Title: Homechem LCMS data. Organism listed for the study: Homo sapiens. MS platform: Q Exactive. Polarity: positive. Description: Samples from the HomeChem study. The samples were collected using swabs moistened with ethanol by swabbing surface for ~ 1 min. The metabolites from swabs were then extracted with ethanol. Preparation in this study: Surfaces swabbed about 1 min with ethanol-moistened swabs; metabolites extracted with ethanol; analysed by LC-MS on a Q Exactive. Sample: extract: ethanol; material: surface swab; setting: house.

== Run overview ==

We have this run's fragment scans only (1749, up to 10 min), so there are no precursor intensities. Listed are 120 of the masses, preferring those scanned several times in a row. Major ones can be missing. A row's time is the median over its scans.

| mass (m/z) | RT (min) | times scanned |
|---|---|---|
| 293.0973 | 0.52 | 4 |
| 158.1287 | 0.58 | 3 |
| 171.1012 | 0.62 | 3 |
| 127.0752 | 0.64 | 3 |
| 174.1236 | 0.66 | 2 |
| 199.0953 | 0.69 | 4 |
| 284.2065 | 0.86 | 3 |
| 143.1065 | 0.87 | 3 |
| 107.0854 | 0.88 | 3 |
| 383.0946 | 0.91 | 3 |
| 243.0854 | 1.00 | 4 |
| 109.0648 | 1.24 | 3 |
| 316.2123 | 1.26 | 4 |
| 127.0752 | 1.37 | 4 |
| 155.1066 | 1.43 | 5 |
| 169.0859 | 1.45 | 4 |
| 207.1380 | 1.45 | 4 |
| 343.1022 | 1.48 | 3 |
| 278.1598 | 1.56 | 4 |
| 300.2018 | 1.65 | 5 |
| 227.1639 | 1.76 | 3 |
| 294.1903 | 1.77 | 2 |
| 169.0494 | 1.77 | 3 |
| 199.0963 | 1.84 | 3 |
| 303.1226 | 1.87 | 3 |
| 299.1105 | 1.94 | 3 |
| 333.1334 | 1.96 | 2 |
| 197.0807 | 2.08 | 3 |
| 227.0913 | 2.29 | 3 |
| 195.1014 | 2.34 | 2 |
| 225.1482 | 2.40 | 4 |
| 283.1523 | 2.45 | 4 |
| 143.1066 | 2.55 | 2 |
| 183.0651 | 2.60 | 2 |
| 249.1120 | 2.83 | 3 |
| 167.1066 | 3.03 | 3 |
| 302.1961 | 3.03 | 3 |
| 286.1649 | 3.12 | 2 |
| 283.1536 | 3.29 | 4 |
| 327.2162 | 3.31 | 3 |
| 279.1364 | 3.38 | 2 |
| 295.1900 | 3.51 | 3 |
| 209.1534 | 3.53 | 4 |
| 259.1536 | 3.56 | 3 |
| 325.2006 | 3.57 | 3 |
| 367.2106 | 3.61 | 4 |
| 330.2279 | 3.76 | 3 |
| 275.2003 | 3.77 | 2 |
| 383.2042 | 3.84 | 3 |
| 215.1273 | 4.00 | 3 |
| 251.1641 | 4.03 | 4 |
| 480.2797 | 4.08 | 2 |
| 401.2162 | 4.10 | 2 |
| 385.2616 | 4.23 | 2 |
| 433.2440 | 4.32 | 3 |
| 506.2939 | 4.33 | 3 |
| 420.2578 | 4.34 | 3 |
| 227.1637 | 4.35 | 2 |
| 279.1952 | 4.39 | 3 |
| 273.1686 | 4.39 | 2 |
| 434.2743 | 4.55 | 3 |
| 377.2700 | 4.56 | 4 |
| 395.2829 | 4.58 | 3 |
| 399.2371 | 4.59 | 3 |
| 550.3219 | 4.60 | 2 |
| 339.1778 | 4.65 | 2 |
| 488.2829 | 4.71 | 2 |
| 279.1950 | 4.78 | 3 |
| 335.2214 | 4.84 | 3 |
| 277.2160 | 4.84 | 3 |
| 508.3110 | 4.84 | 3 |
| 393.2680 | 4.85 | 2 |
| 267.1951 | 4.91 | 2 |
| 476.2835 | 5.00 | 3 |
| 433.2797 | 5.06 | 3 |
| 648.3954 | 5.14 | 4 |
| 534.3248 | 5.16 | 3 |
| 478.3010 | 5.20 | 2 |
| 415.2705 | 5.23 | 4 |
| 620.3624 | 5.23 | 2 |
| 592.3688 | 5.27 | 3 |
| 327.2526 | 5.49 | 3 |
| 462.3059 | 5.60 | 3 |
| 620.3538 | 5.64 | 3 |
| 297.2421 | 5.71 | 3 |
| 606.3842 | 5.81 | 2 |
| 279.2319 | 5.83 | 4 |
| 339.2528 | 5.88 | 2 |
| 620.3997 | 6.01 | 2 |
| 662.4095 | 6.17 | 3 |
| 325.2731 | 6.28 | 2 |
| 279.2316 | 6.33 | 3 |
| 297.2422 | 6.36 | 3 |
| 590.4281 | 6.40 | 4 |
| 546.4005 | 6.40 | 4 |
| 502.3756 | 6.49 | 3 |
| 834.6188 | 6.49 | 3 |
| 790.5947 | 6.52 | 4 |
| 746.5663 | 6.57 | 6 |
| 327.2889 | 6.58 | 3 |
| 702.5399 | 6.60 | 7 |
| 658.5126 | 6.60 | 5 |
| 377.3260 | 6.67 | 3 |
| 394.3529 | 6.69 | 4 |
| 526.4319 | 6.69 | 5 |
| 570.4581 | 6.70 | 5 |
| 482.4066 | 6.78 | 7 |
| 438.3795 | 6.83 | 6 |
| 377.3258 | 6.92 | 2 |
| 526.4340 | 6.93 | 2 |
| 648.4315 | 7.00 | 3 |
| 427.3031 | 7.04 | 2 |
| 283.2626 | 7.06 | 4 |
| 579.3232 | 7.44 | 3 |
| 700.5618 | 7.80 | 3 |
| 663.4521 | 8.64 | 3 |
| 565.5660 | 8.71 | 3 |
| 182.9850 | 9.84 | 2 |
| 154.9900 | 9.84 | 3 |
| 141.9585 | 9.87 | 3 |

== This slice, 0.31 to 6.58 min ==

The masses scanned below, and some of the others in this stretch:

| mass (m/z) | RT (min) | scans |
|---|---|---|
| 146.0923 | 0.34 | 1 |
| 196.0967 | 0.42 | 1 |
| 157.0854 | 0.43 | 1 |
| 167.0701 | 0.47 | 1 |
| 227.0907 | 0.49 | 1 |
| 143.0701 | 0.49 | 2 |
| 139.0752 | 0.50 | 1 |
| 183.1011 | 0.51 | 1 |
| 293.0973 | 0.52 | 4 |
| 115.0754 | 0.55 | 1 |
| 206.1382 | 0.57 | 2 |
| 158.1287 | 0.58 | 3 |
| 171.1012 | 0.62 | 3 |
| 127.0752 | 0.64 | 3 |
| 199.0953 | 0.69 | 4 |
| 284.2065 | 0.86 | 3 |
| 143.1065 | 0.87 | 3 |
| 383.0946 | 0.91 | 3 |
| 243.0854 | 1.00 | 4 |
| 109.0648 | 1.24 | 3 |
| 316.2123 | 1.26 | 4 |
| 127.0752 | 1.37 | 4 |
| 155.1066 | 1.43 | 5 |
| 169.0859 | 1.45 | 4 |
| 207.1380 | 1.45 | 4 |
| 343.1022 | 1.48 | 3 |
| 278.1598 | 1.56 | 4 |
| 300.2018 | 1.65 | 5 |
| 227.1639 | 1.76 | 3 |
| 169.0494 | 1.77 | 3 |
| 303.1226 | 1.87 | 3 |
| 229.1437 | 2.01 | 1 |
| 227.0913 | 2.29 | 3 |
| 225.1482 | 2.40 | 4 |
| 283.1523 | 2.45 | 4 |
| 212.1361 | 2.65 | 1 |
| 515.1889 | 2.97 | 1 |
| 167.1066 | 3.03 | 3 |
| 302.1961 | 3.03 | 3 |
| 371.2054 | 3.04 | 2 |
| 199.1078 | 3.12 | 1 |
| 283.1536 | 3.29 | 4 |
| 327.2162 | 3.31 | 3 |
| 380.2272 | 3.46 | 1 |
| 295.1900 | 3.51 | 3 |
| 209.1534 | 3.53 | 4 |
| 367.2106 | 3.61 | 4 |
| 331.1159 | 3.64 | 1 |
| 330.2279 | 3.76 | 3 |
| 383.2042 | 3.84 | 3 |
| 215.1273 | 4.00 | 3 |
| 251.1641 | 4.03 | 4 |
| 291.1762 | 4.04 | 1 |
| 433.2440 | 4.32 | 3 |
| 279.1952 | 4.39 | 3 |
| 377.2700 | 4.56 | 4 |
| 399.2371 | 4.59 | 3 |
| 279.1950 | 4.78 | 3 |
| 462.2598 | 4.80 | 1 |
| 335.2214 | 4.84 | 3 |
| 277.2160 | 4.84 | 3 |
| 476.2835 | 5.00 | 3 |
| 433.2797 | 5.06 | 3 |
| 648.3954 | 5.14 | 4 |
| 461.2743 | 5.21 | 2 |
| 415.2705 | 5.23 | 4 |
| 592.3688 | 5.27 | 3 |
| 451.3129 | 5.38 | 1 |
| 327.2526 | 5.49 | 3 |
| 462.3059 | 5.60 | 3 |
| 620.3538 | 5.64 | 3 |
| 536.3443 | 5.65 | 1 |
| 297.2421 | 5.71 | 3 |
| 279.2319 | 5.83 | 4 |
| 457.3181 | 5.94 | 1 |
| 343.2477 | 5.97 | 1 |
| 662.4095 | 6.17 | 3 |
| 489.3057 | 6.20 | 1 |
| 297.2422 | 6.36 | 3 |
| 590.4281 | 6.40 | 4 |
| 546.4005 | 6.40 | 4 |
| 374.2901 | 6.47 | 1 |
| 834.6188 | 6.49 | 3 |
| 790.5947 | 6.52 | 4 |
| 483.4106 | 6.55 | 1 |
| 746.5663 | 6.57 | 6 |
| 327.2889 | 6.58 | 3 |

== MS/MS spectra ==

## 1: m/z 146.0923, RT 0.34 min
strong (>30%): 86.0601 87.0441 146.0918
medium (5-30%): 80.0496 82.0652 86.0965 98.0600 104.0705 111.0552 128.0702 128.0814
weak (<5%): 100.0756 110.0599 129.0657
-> Formula C5H11N3O2, ion [M+H]+. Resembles 4-guanidinobutanoic acid (N=C(N)NCCCC(=O)O) but not peak for peak; possibly an isomer.
Annotated peaks: 86.0601: C4H8NO+ (CH4N2O lost); 87.0441: C4H7O2+ (CH5N3 lost); 104.0705: C4H10NO2+ (CH2N2 lost); 111.0552: C5H7N2O+ (H2O + NH3 lost); 128.0814: C5H10N3O+ (H2O lost); 129.0657: C5H9N2O2+ (NH3 lost); 146.0918: precursor

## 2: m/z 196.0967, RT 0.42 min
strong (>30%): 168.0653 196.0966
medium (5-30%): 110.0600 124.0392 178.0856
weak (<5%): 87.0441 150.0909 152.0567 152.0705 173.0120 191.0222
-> Likely formula C10H14NO3 ([M]+, ion C10H14NO3+). Estimated probability 0.83.
Annotated peaks: 110.0600: C6H8NO+ (C4H6O2 lost); 124.0392: C6H6NO2+ (C4H8O lost); 152.0705: C8H10NO2+ (C2H4O lost); 168.0653: C8H10NO3+ (C2H4 lost); 178.0856: C10H12NO2+ (H2O lost); 196.0966: precursor
Ranked candidates for C10H14NO3 [M]+: CCOC(=O)c1ccc[n+](CCO)c1 (in silico): 0.17; CCOC(=O)c1cc[n+](CCO)cc1 (in silico): 0.04; not listed: 0.79

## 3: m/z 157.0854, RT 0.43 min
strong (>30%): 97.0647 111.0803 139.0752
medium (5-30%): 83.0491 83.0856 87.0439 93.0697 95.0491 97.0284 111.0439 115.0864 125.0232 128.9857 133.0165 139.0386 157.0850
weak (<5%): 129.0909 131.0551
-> Likely formula C8H12O3 ([M+H]+, ion C8H13O3+). Estimated probability 0.80.
Annotated peaks: 83.0491: C5H7O+ (C3H6O2 lost); 83.0856: C6H11+ (C2H2O3 lost); 87.0439: C4H7O2+ (C4H6O lost); 93.0697: C7H9+ (CH2O2 + H2O lost); 95.0491: C6H7O+ (C2H6O2 lost); 97.0284: C5H5O2+ (C3H8O lost); 97.0647: C6H9O+ (C2H4O2 lost); 111.0439: C6H7O2+ (C2H6O lost); 111.0803: C7H11O+ (CH2O2 lost); 129.0909: C7H13O2+ (CO lost); 139.0752: C8H11O2+ (H2O lost); 157.0850: precursor

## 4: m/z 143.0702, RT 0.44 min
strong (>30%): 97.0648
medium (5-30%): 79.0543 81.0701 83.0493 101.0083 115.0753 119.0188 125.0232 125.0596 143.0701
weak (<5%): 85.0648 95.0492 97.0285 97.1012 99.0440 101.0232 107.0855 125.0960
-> Ion formula C7H11O3+; adduct and structure open. Estimated probability 1.00.
Annotated peaks: 79.0543: C6H7+ (CH2O2 + H2O lost); 81.0701: C6H9+ (CH2O3 lost); 83.0493: C5H7O+ (C2H4O2 lost); 97.0648: C6H9O+ (CH2O2 lost); 115.0753: C6H11O2+ (CO lost); 125.0596: C7H9O2+ (H2O lost); 143.0701: precursor

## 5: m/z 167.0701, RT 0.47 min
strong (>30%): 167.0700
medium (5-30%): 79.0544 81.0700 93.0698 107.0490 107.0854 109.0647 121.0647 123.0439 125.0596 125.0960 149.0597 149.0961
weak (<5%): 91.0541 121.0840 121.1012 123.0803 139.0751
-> Ion formula C9H11O3+; adduct and structure open. Estimated probability 1.00.
Annotated peaks: 79.0544: C6H7+ (C3H4O3 lost); 81.0700: C6H9+ (C3H2O3 lost); 91.0541: C7H7+ (C2H4O3 lost); 93.0698: C7H9+ (C2H2O3 lost); 107.0490: C7H7O+ (C2H4O2 lost); 109.0647: C7H9O+ (C2H2O2 lost); 121.0647: C8H9O+ (CH2O2 lost); 123.0439: C7H7O2+ (C2H4O lost); 125.0596: C7H9O2+ (C2H2O lost); 139.0751: C8H11O2+ (CO lost); 149.0597: C9H9O2+ (H2O lost); 167.0700: precursor

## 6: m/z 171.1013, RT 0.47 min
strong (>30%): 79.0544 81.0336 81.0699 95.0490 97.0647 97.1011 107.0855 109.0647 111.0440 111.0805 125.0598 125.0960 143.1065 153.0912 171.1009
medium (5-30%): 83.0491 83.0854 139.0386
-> Ion formula C9H15O3+; adduct and structure open. Estimated probability 1.00.
Annotated peaks: 79.0544: C6H7+ (C3H8O3 lost); 81.0336: C5H5O+ (C4H10O2 lost); 81.0699: C6H9+ (C3H6O3 lost); 83.0491: C5H7O+ (C4H8O2 lost); 83.0854: C6H11+ (C3H4O3 lost); 95.0490: C6H7O+ (C3H8O2 lost); 97.0647: C6H9O+ (C3H6O2 lost); 97.1011: C7H13+ (C2H2O3 lost); 107.0855: C8H11+ (CH2O2 + H2O lost); 109.0647: C7H9O+ (C2H6O2 lost); 111.0440: C6H7O2+ (C3H8O lost); 111.0805: C7H11O+ (C2H4O2 lost); 125.0598: C7H9O2+ (C2H6O lost); 143.1065: C8H15O2+ (CO lost); 153.0912: C9H13O2+ (H2O lost); 171.1009: precursor

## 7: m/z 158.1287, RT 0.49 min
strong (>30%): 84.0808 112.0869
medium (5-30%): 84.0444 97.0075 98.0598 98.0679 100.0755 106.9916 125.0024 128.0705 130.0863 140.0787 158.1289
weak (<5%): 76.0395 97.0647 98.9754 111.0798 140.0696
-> Best ion formula, uncertain: C7H16N3O+. Estimated probability 0.81.
Annotated peaks: 84.0444: C4H6NO+ (C3H10N2 lost); 84.0808: C5H10N+ (C2H6N2O lost); 97.0647: C6H9O+ (CH7N3 lost); 98.0598: C5H8NO+ (C2H8N2 lost); 100.0755: C5H10NO+ (C2H6N2 lost); 112.0869: C5H10N3+ (C2H6O lost); 158.1289: precursor

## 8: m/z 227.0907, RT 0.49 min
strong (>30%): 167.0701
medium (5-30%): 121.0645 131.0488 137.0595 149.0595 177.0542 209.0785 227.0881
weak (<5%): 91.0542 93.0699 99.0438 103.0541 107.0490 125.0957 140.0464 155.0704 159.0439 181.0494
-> Likely formula C11H14O5 ([M+H]+, ion C11H15O5+). Estimated probability 0.96.
Annotated peaks: 107.0490: C7H7O+; 121.0645: C8H9O+; 131.0488: C9H7O+; 137.0595: C8H9O2+ (C3H6O3 lost); 149.0595: C9H9O2+ (C2H6O3 lost); 159.0439: C10H7O2+; 167.0701: C9H11O3+ (C2H4O2 lost); 177.0542: C10H9O3+

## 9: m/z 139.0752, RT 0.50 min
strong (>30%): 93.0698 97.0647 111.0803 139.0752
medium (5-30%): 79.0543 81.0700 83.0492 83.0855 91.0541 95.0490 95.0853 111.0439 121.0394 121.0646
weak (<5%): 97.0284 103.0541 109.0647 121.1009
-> Comes out with scan 3, and together they fit one molecule, C8H12O3, as [M+H]+ there and [M+H-H2O]+ here. That would make the ion C8H11O2+.
Annotated peaks: 79.0543: C6H7+ (C2H4O2 lost); 81.0700: C6H9+ (C2H2O2 lost); 83.0492: C5H7O+ (C3H4O lost); 83.0855: C6H11+ (C2O2 lost); 91.0541: C7H7+ (CH4O2 lost); 93.0698: C7H9+ (CH2O2 lost); 95.0490: C6H7O+ (C2H4O lost); 95.0853: C7H11+ (CO2 lost); 97.0284: C5H5O2+ (C3H6 lost); 97.0647: C6H9O+ (C2H2O lost); 109.0647: C7H9O+ (CH2O lost); 111.0439: C6H7O2+ (C2H4 lost); 111.0803: C7H11O+ (CO lost); 121.0646: C8H9O+ (H2O lost); 139.0752: precursor

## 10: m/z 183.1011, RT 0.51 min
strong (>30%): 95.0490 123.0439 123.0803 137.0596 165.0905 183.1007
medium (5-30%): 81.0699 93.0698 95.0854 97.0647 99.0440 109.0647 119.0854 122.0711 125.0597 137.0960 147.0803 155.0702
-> Likely formula C10H14O3 ([M+H]+, ion C10H15O3+). Estimated probability 0.84.
Annotated peaks: 81.0699: C6H9+; 93.0698: C7H9+ (C3H6O3 lost); 95.0490: C6H7O+ (C4H8O2 lost); 95.0854: C7H11+ (C3H4O3 lost); 97.0647: C6H9O+ (C4H6O2 lost); 99.0440: C5H7O2+ (C5H8O lost); 109.0647: C7H9O+ (C3H6O2 lost); 119.0854: C9H11+ (CH2O2 + H2O lost); 123.0439: C7H7O2+ (C3H8O lost); 125.0597: C7H9O2+ (C3H6O lost); 137.0596: C8H9O2+ (C2H6O lost); 137.0960: C9H13O+ (CH2O2 lost); 147.0803: C10H11O+ (2 H2O lost); 155.0702: C8H11O3+ (C2H4 lost); 165.0905: C10H13O2+ (H2O lost); 183.1007: precursor

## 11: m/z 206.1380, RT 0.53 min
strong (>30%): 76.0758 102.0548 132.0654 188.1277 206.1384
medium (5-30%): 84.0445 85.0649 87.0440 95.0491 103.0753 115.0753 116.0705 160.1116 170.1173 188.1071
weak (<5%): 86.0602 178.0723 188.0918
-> C9H19NO4, [M+H]+: Dexpanthenol or an isomer (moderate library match). CC(C)(CO)C(O)C(=O)NCCCO.
Annotated peaks: 76.0758: C3H10NO+; 84.0445: C4H6NO+; 85.0649: C5H9O+; 86.0602: C4H8NO+; 95.0491: C6H7O+; 102.0548: C4H8NO2+; 103.0753: C5H11O2+; 170.1173: C9H16NO2+ (2 H2O lost); 188.1277: C9H18NO3+ (H2O lost); 206.1384: precursor

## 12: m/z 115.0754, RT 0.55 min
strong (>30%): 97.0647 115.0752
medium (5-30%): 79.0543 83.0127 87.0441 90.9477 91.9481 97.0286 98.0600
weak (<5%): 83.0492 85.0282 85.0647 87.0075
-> Likely formula C6H10O2 ([M+H]+, ion C6H11O2+). Estimated probability 0.97.
Annotated peaks: 79.0543: C6H7+ (2 H2O lost); 87.0441: C4H7O2+ (C2H4 lost); 97.0647: C6H9O+ (H2O lost); 115.0752: precursor
Ranked candidates for C6H10O2 [M+H]+: 3-hexenoic acid, CCC=CCC(=O)O: 0.07; Adipaldehyde, O=CCCCCC=O: 0.06; 4-methyl-2-oxopentanal, CC(C)CC(=O)C=O: 0.05; 2,3-hexanedione, CCCC(=O)C(C)=O: 0.05; Hexane-2,5-dione, CC(=O)CCC(C)=O: 0.04; not listed: 0.73

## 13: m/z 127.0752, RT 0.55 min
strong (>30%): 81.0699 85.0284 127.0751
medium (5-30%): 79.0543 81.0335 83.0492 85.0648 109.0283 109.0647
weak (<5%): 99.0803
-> Ion formula C7H11O2+; adduct and structure open. Estimated probability 1.00.
Annotated peaks: 79.0543: C6H7+ (CH4O2 lost); 81.0335: C5H5O+ (C2H6O lost); 81.0699: C6H9+ (CH2O2 lost); 83.0492: C5H7O+ (C2H4O lost); 85.0284: C4H5O2+ (C3H6 lost); 85.0648: C5H9O+ (C2H2O lost); 109.0647: C7H9O+ (H2O lost); 127.0751: precursor

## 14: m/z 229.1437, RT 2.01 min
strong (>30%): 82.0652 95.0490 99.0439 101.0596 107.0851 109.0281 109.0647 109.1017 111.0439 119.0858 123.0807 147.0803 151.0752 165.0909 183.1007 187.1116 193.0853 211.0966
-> Best ion formula, uncertain: C12H21O4+. Estimated probability 0.64.
Annotated peaks: 95.0490: C6H7O+; 99.0439: C5H7O2+; 101.0596: C5H9O2+; 107.0851: C8H11+; 109.0281: C6H5O2+; 109.0647: C7H9O+; 109.1017: C8H13+; 111.0439: C6H7O2+; 119.0858: C9H11+; 147.0803: C10H11O+; 151.0752: C9H11O2+; 165.0909: C10H13O2+; 183.1007: C10H15O3+ (C2H6O lost)

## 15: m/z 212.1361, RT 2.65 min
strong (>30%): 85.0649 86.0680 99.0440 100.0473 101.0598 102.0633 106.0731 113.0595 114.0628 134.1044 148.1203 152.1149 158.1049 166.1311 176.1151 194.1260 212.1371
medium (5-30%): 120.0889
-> Ion formula C12H19O3+; adduct and structure open. What was isolated is the M+1 isotope of that ion.

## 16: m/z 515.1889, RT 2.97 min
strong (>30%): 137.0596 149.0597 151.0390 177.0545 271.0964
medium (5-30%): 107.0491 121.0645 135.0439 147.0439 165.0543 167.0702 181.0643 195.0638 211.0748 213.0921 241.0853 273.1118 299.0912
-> Likely formula C27H30O10 ([M+H]+, ion C27H31O10+). Estimated probability 0.80.
Annotated peaks: 107.0491: C7H7O+; 121.0645: C8H9O+; 135.0439: C8H7O2+; 137.0596: C8H9O2+; 147.0439: C9H7O2+; 149.0597: C9H9O2+; 151.0390: C8H7O3+; 165.0543: C9H9O3+; 167.0702: C9H11O3+; 177.0545: C10H9O3+; 181.0643: C13H9O+; 211.0748: C14H11O2+; 241.0853: C15H13O3+; 271.0964: C16H15O4+; 273.1118: C16H17O4+; 299.0912: C17H15O5+
Ranked candidates for C27H30O10 [M+H]+: COc1cc(C(CO)C(=O)c2ccc(OC(CO)C(O)c3ccc(O)c(OC)c3)c(OC)c2)ccc1O: 0.34; not listed: 0.66

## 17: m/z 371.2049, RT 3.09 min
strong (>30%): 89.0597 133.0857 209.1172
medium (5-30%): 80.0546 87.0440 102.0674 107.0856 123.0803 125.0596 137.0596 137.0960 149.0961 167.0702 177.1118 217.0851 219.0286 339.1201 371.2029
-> Likely formula C19H30O7 ([M+H]+, ion C19H31O7+). Estimated probability 0.89.
Annotated peaks: 87.0440: C4H7O2+; 89.0597: C4H9O2+; 107.0856: C8H11+; 125.0596: C7H9O2+; 133.0857: C6H13O3+; 137.0596: C8H9O2+; 137.0960: C9H13O+; 149.0961: C10H13O+; 167.0702: C9H11O3+; 177.1118: C8H17O4+; 209.1172: C12H17O3+; 371.2029: precursor

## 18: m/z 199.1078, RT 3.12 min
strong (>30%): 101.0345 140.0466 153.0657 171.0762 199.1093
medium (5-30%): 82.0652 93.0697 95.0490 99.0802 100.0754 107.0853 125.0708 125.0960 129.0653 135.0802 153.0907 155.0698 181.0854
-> Best ion formula, uncertain: C9H15N2O3+. This spectrum alone may not be enough to confirm it. Estimated probability 0.67.
Annotated peaks: 82.0652: C5H8N+; 93.0697: C7H9+; 95.0490: C6H7O+; 99.0802: C6H11O+; 100.0754: C5H10NO+ (C4H5NO2 lost); 101.0345: C3H5N2O2+ (C6H10O lost); 107.0853: C8H11+ (CH4N2O3 lost); 125.0708: C6H9N2O+ (C3H6O2 lost); 129.0653: C5H9N2O2+ (C4H6O lost); 140.0466: C7H8O3+•; 153.0657: C7H9N2O2+ (C2H6O lost); 171.0762: C7H11N2O3+ (C2H4 lost); 199.1093: precursor
Ranked candidates for C9H14N2O3 [M+H]+: 2-Methyl-3-(2',3',4'-trihydroxybutyl)pyrazine, Cc1nccnc1CC(O)C(O)CO: 0.06; 4-(6-methylpyrazin-2-yl)butane-1,2,3-triol, Cc1cncc(CC(O)C(O)CO)n1: 0.05; not listed: 0.89

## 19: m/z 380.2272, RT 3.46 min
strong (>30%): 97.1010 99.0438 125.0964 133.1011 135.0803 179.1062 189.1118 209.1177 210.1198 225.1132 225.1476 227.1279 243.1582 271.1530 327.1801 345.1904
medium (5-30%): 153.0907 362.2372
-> Precursor loses H2O + NH3 to 345.1904. Fragments with one fitting formula: 133.1011 C10H13+, 99.0438 C5H7O2+, 97.1010 C7H13+. Formula candidates: C17H34NO8+, score 0.40.

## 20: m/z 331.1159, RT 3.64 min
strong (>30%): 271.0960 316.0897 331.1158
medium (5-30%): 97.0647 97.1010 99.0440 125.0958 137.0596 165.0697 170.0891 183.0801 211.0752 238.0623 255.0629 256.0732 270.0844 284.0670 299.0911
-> Likely formula C18H18O6 ([M+H]+, ion C18H19O6+). Estimated probability 0.78.
Annotated peaks: 97.0647: C6H9O+; 97.1010: C7H13+; 99.0440: C5H7O2+; 137.0596: C8H9O2+; 165.0697: C13H9+; 183.0801: C13H11O+; 211.0752: C14H11O2+; 238.0623: C15H10O3+•; 256.0732: C15H12O4+•; 271.0960: C16H15O4+ (C2H4O2 lost); 284.0670: C16H12O5+•; 299.0911: C17H15O5+ (CH4O lost); 331.1158: precursor

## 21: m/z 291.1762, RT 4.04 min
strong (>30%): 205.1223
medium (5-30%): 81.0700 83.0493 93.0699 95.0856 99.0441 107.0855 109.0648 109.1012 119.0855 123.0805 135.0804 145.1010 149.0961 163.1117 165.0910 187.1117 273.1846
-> Fragments with one fitting formula: 163.1117 C11H15O+, 149.0961 C10H13O+, 145.1010 C11H13+, 119.0855 C9H11+, 109.1012 C8H13+, 109.0648 C7H9O+, 107.0855 C8H11+, 95.0856 C7H11+, 93.0699 C7H9+, 83.0493 C5H7O+, 81.0700 C6H9+.

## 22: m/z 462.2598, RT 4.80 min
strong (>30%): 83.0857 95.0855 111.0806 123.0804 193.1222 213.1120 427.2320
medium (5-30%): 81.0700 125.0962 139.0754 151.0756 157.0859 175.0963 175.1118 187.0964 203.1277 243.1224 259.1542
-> Fragments with one fitting formula: 157.0859 C8H13O3+, 151.0756 C9H11O2+, 139.0754 C8H11O2+, 111.0806 C7H11O+, 95.0855 C7H11+, 83.0857 C6H11+, 81.0700 C6H9+.

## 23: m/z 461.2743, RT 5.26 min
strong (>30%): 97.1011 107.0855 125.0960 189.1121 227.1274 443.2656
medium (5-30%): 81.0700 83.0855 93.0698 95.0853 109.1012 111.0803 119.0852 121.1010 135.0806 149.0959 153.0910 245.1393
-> Likely formula C23H40O9 ([M+H]+, ion C23H41O9+). Estimated probability 0.71.
Annotated peaks: 81.0700: C6H9+; 83.0855: C6H11+; 93.0698: C7H9+; 95.0853: C7H11+; 97.1011: C7H13+; 107.0855: C8H11+; 109.1012: C8H13+; 111.0803: C7H11O+; 119.0852: C9H11+; 149.0959: C10H13O+; 153.0910: C9H13O2+; 189.1121: C9H17O4+; 227.1274: C12H19O4+

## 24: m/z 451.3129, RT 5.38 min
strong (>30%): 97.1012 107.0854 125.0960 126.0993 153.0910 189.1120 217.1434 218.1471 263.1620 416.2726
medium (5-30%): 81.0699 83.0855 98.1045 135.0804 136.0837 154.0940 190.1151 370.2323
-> Fragments with one fitting formula: 153.0910 C9H13O2+, 107.0854 C8H11+, 97.1012 C7H13+, 83.0855 C6H11+, 81.0699 C6H9+.

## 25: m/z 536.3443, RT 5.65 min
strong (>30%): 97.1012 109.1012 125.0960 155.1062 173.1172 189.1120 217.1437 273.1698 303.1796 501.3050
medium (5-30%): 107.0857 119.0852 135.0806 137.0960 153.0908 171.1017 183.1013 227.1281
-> Fragments with one fitting formula: 173.1172 C9H17O3+, 171.1017 C9H15O3+, 155.1062 C9H15O2+, 137.0960 C9H13O+, 119.0852 C9H11+, 109.1012 C8H13+, 107.0857 C8H11+, 97.1012 C7H13+. Formula candidates: C26H50NO10+, score 0.19.

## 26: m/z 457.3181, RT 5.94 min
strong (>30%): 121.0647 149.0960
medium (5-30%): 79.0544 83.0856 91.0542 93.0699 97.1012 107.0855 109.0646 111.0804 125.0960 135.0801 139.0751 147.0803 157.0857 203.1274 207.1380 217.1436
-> Fragments with one fitting formula: 157.0857 C8H13O3+, 149.0960 C10H13O+, 121.0647 C8H9O+, 111.0804 C7H11O+, 109.0646 C7H9O+, 107.0855 C8H11+, 97.1012 C7H13+, 93.0699 C7H9+, 91.0542 C7H7+, 83.0856 C6H11+, 79.0544 C6H7+.

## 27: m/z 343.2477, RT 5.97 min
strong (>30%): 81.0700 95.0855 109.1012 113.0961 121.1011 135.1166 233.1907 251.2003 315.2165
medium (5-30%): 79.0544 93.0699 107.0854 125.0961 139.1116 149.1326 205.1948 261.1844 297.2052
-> Likely formula C19H34O5 ([M+H]+, ion C19H35O5+). Estimated probability 0.89. Likely class: Fatty Acyls.
Annotated peaks: 79.0544: C6H7+; 81.0700: C6H9+; 93.0699: C7H9+; 95.0855: C7H11+; 107.0854: C8H11+; 109.1012: C8H13+; 113.0961: C7H13O+; 135.1166: C10H15+; 139.1116: C9H15O+; 149.1326: C11H17+; 205.1948: C15H25+; 233.1907: C16H25O+; 251.2003: C16H27O2+ (C3H8O3 lost); 261.1844: C17H25O2+; 297.2052: C17H29O4+ (C2H6O lost); 315.2165: C17H31O5+ (C2H4 lost)

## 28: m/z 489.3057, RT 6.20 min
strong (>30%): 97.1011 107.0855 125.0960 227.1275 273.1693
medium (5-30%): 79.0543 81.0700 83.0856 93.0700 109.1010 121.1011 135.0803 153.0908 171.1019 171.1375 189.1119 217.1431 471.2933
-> Ion formula C25H45O9+; adduct and structure open. Estimated probability 0.94.
Annotated peaks: 79.0543: C6H7+; 81.0700: C6H9+; 83.0856: C6H11+; 93.0700: C7H9+; 97.1011: C7H13+; 107.0855: C8H11+; 109.1010: C8H13+; 153.0908: C9H13O2+; 171.1019: C9H15O3+; 171.1375: C10H19O2+; 189.1119: C9H17O4+; 217.1431: C11H21O4+; 227.1275: C12H19O4+; 273.1693: C14H25O5+; 471.2933: C25H43O8+ (H2O lost)

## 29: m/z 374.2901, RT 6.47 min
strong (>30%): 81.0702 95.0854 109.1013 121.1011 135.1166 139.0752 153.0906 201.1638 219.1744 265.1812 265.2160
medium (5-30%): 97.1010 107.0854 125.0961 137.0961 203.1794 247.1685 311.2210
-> Likely formula C20H36O5 ([M+NH4]+, ion C20H40NO5+). Estimated probability 0.93.
Annotated peaks: 81.0702: C6H9+; 95.0854: C7H11+; 97.1010: C7H13+; 107.0854: C8H11+; 109.1013: C8H13+; 135.1166: C10H15+; 137.0961: C9H13O+; 139.0752: C8H11O2+; 153.0906: C9H13O2+; 201.1638: C15H21+; 203.1794: C15H23+; 265.2160: C17H29O2+; 311.2210: C18H31O4+

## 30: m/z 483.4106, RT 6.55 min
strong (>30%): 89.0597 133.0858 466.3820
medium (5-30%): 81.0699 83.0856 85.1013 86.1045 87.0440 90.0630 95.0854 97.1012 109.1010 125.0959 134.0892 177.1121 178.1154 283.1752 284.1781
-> Fragments with one fitting formula: 133.0858 C6H13O3+, 109.1010 C8H13+, 97.1012 C7H13+, 95.0854 C7H11+, 89.0597 C4H9O2+, 87.0440 C4H7O2+, 85.1013 C6H13+, 83.0856 C6H11+, 81.0699 C6H9+. Commonly read as 133.0858 (polyethylene glycol unit), 89.0597 (polyethylene glycol unit), though other structures fit.

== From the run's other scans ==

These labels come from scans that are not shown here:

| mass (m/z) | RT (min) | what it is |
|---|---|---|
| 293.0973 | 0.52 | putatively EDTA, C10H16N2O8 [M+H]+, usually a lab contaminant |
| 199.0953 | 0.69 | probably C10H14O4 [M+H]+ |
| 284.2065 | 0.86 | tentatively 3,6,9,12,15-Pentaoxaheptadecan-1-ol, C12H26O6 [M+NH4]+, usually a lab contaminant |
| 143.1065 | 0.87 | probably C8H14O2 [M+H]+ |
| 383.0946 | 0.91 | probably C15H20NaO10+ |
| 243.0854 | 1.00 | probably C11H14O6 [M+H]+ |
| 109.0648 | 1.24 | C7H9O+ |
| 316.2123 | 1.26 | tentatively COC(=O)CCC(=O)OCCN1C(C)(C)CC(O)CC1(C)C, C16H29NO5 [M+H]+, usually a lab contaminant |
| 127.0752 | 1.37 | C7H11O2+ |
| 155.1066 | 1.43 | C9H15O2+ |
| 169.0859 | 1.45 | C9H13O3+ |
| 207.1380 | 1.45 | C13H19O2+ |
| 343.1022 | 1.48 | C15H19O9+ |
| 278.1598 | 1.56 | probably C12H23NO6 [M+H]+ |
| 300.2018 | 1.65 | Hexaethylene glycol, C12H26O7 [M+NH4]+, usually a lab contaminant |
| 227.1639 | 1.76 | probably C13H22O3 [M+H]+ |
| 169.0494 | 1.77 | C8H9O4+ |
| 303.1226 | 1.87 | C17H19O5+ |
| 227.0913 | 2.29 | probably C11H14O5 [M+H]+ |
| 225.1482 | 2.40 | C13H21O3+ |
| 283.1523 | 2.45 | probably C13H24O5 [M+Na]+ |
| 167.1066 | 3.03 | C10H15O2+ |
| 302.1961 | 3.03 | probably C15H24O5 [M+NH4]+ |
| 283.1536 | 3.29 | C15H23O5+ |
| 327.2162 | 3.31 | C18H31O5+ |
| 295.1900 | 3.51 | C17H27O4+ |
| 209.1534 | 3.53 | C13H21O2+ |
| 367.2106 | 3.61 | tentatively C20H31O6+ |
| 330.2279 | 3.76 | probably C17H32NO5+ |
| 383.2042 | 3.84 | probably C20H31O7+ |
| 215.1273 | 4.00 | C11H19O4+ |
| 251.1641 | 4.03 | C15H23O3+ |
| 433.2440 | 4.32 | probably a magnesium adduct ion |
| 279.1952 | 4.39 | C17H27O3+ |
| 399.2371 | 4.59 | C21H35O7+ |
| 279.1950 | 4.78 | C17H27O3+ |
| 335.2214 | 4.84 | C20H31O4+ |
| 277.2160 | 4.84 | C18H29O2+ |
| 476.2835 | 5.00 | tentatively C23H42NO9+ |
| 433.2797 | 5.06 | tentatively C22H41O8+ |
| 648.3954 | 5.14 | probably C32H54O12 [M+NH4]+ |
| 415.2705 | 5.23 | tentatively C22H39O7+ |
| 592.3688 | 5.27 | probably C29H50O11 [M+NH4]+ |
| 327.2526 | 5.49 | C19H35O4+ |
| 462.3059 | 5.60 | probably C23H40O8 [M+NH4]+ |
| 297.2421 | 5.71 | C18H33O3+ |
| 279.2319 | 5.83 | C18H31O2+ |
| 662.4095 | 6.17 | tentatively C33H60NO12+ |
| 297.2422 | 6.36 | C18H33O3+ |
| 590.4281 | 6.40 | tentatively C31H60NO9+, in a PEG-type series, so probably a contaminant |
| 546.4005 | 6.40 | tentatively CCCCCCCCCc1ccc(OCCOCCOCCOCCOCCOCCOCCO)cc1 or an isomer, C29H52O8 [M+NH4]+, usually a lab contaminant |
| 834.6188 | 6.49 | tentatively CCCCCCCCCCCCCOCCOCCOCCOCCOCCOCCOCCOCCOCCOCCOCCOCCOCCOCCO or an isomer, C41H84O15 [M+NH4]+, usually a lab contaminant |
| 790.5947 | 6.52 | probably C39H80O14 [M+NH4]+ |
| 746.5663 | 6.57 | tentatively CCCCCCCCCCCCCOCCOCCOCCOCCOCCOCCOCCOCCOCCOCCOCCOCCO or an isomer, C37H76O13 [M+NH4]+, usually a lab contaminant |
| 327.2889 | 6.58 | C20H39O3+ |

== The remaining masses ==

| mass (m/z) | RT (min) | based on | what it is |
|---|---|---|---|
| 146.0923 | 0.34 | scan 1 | tentatively 4-guanidinobutanoic acid or an isomer, C5H11N3O2 [M+H]+ |
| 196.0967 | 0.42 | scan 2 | probably C10H14NO3 [M]+ |
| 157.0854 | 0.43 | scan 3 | probably C8H12O3 [M+H]+ |
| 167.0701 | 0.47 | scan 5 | C9H11O3+ |
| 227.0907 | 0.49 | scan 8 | probably C11H14O5 [M+H]+ |
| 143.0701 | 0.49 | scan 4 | C7H11O3+ |
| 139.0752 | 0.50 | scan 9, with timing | probably [M+H-H2O]+ of the molecule that gives 157.0854 (C8H12O3) |
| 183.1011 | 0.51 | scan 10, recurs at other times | probably C10H14O3 [M+H]+ (perhaps background, or a peak's tail) |
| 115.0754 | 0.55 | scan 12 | probably C6H10O2 [M+H]+ |
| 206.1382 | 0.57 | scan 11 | tentatively Dexpanthenol or an isomer, C9H19NO4 [M+H]+ |
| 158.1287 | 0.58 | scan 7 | tentatively C7H16N3O+ |
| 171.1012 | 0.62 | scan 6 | C9H15O3+ |
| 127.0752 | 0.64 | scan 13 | C7H11O2+ |
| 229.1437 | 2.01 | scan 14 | tentatively C12H21O4+ |
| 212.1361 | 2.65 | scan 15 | perhaps an isotope peak of C12H19O3+ |
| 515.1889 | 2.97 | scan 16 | probably C27H30O10 [M+H]+ |
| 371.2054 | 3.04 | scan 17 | probably C19H30O7 [M+H]+ |
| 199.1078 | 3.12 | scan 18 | tentatively C9H15N2O3+ |
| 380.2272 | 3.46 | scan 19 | unknown |
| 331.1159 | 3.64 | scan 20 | probably C18H18O6 [M+H]+ |
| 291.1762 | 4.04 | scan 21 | unknown |
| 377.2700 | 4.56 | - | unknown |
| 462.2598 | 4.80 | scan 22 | unknown |
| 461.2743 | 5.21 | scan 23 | probably C23H40O9 [M+H]+ |
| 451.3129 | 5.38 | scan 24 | unknown |
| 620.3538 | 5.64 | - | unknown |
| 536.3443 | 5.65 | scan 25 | unknown |
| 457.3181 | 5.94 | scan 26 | unknown |
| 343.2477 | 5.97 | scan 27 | probably C19H34O5 [M+H]+ |
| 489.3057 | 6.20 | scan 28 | C25H45O9+ |
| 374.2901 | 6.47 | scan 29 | probably C20H36O5 [M+NH4]+ |
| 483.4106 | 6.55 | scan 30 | unknown |

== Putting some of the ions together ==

- At 0.43 min, 2 masses probably come from one molecule, C8H12O3: 157.0854 [M+H]+ and 139.0752 [M+H-H2O]+.